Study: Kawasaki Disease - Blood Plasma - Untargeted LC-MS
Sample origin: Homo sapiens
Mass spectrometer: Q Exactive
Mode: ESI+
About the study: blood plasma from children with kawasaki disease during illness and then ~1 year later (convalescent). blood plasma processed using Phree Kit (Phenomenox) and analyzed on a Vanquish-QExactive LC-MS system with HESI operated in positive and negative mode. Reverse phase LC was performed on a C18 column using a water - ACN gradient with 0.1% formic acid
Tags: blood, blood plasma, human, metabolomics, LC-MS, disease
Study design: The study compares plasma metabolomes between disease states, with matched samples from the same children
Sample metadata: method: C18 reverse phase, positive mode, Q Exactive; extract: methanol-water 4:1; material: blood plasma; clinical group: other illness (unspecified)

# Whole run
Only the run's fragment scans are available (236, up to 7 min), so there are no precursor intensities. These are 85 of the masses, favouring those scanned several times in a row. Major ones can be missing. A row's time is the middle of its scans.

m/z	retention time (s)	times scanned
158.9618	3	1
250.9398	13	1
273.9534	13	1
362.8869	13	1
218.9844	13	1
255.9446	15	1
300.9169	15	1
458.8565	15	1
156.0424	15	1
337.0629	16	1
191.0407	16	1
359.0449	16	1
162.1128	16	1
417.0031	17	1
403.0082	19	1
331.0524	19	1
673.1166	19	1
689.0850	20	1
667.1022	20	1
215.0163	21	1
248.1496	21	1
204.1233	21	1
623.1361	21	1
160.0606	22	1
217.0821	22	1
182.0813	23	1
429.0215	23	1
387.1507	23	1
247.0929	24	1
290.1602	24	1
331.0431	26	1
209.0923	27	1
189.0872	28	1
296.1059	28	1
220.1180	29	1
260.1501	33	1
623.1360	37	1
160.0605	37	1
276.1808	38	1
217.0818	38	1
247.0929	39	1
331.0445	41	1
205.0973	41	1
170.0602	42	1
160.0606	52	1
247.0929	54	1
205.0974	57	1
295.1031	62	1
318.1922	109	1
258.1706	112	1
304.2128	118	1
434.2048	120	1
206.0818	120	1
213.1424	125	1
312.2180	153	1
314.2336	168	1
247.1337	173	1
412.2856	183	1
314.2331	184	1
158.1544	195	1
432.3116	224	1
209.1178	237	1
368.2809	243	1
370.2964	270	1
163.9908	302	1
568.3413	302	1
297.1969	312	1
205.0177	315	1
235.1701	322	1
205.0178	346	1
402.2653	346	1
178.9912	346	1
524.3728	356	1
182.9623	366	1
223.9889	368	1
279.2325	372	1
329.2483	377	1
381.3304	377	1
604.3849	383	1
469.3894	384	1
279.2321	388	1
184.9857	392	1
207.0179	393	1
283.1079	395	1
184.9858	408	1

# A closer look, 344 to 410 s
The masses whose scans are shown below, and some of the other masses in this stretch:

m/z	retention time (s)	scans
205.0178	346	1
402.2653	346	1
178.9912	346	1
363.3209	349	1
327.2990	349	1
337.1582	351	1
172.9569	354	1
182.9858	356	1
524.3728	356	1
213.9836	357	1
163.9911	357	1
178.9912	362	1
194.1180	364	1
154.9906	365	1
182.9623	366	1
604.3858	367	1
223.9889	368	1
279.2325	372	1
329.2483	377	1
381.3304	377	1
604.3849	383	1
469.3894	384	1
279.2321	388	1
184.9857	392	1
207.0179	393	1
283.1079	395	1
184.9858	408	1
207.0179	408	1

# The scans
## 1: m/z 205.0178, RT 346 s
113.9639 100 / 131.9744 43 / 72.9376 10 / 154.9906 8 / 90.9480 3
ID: Reads as inorganic or metal-containing ion.

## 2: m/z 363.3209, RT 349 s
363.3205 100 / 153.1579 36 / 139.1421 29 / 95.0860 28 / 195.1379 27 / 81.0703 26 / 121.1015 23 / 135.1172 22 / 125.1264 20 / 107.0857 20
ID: Fragments with one fitting formula: 135.1172 C10H15+, 121.1015 C9H13+, 107.0857 C8H11+, 95.0860 C7H11+, 81.0703 C6H9+. Formula: undetermined. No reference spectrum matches.

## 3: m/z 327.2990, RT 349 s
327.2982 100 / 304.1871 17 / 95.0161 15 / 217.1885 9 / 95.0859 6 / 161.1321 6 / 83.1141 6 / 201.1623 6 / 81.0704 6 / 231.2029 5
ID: Fragments with one fitting formula: 95.0859 C7H11+, 81.0704 C6H9+. Formula: undetermined. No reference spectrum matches.

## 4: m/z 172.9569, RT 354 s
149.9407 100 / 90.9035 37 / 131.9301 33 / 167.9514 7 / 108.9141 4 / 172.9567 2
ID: Reads as inorganic or metal-containing ion.

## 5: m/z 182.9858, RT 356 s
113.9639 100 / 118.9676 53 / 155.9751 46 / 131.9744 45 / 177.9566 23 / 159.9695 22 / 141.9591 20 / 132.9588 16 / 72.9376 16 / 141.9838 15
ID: Reads as inorganic or metal-containing ion.

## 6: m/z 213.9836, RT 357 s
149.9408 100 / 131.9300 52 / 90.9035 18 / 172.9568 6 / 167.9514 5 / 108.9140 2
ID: Reads as inorganic or metal-containing ion.

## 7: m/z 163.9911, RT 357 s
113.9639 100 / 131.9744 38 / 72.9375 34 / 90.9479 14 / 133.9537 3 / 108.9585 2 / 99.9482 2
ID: Reads as inorganic or metal-containing ion.

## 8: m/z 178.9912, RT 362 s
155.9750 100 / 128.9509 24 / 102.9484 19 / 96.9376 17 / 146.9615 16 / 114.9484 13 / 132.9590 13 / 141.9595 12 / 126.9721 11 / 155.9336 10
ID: Reads as inorganic or metal-containing ion.

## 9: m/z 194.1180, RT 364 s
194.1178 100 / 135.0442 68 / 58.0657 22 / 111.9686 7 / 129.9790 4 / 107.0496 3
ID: [M]+ of C11H16NO2; best candidate, uncertain: (4-carboxyphenyl)methyl-trimethylazanium, C[N+](C)(C)Cc1ccc(C(=O)O)cc1.
Ranked candidates for C11H16NO2 [M]+:
- (4-carboxyphenyl)methyl-trimethylazanium, C[N+](C)(C)Cc1ccc(C(=O)O)cc1 0.58
- (3-carboxyphenyl)methyl-trimethylazanium, C[N+](C)(C)Cc1cccc(C(=O)O)c1 0.06
- none of these 0.36
Peak assignments:
- 194.1178 C11H16NO2+ (precursor)
- 135.0442 C8H7O2+ (C3H9N lost)
- 107.0496 C7H7O+ (C4H9NO lost)
- 58.0657 C3H8N+ (C8H8O2 lost)

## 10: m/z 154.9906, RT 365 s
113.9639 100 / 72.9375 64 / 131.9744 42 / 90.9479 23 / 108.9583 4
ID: Reads as inorganic or metal-containing ion.

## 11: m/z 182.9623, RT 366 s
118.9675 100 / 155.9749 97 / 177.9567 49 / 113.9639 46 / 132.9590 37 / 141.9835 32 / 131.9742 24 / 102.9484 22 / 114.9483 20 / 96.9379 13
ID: Reads as inorganic or metal-containing ion.

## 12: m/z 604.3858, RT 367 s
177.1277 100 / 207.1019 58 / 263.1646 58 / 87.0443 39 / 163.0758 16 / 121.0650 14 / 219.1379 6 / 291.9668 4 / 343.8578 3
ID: [M+NH4]+ of C34H50O8, probably Cc1cc(CCC(=O)OCCOCCOCCOC(=O)CCc2cc(C)c(O)c(C(C)(C)C)c2)cc(C(C)(C)C)c1O. Class: Benzene and substituted derivatives.
Ranked candidates for C34H50O8 [M+NH4]+:
- Cc1cc(CCC(=O)OCCOCCOCCOC(=O)CCc2cc(C)c(O)c(C(C)(C)C)c2)cc(C(C)(C)C)c1O 0.85
- none of these 0.15
Peak assignments:
- 263.1646 C16H23O3+ from *CCOC(=O)CCc1cc(C)c(O)c(C(C)(C)C)c1
- 219.1379 C14H19O2+ from *C(=O)CCc1cc(C)c(O)c(C(C)(C)C)c1
- 207.1019 C12H15O3+
- 177.1277 C12H17O+ from *Cc1cc(C)c(O)c(C(C)(C)C)c1
- 163.0758 C10H11O2+
- 121.0650 C8H9O+
- 87.0443 C4H7O2+

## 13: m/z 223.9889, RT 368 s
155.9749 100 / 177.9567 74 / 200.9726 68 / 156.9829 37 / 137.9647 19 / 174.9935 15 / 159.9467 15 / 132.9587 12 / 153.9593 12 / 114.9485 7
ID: Reads as inorganic or metal-containing ion.

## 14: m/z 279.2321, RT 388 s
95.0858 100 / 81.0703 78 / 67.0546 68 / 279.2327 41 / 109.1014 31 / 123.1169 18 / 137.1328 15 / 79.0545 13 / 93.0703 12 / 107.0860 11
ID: Ion formula C18H31O2+; adduct and structure open. Class: Fatty Acyls.
Peak assignments:
- 279.2327 C18H31O2+ (precursor)
- 137.1328 C10H17+ (C8H14O2 lost)
- 123.1169 C9H15+ (C9H16O2 lost)
- 109.1014 C8H13+ (C10H18O2 lost)
- 107.0860 C8H11+ (C10H20O2 lost)
- 95.0858 C7H11+ (C11H20O2 lost)
- 93.0703 C7H9+ (C11H22O2 lost)
- 81.0703 C6H9+ (C12H22O2 lost)
- 79.0545 C6H7+
- 67.0546 C5H7+

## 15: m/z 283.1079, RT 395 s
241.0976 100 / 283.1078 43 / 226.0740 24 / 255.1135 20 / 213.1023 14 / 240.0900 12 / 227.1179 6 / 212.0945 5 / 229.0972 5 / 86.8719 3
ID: Best ion formula, uncertain: C16H15N2O3+. This spectrum alone may not be enough to confirm it.
Peak assignments:
- 283.1078 C16H15N2O3+ (precursor)
- 255.1135 C15H15N2O2+ (CO lost)
- 241.0976 C14H13N2O2+ (C2H2O lost)
- 240.0900 C14H12N2O2+•
- 229.0972 C13H13N2O2+ (C3H2O lost)
- 227.1179 C14H15N2O+ (C2O2 lost)
- 226.0740 C13H10N2O2+•
- 213.1023 C13H13N2O+ (C3H2O2 lost)

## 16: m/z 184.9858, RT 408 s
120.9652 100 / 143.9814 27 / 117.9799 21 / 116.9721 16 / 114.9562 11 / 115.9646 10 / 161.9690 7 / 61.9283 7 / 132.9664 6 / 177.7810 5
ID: Reads as inorganic or metal-containing ion.

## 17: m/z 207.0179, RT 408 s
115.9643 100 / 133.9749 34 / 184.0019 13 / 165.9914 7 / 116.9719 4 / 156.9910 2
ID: Reads as inorganic or metal-containing ion.

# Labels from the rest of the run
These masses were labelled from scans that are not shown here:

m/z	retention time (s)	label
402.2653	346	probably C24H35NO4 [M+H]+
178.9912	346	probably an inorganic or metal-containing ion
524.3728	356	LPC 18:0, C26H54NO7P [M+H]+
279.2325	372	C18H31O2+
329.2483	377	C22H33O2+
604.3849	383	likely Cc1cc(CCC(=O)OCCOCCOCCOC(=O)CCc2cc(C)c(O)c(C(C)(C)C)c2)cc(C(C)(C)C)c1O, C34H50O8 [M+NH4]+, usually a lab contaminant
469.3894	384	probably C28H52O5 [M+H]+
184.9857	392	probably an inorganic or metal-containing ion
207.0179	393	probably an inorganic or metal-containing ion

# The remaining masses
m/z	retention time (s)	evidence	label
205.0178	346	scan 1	probably an inorganic or metal-containing ion
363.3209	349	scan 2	no label
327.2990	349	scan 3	no label
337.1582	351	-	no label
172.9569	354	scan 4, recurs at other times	probably an inorganic or metal-containing ion (perhaps background, or a peak's tail)
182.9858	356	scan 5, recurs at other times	probably an inorganic or metal-containing ion (perhaps background, or a peak's tail)
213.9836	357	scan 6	probably an inorganic or metal-containing ion
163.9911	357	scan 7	probably an inorganic or metal-containing ion
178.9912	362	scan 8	probably an inorganic or metal-containing ion
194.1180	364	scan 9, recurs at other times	tentatively (4-carboxyphenyl)methyl-trimethylazanium, C11H16NO2 [M]+, usually a lab contaminant (perhaps background, or a peak's tail)
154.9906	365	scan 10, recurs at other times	probably an inorganic or metal-containing ion (perhaps background, or a peak's tail)
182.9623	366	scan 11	probably an inorganic or metal-containing ion
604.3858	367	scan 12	likely Cc1cc(CCC(=O)OCCOCCOCCOC(=O)CCc2cc(C)c(O)c(C(C)(C)C)c2)cc(C(C)(C)C)c1O, C34H50O8 [M+NH4]+, usually a lab contaminant
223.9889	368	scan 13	probably an inorganic or metal-containing ion
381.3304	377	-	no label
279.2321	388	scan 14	C18H31O2+
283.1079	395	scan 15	tentatively C16H15N2O3+
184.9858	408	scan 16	probably an inorganic or metal-containing ion
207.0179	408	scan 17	probably an inorganic or metal-containing ion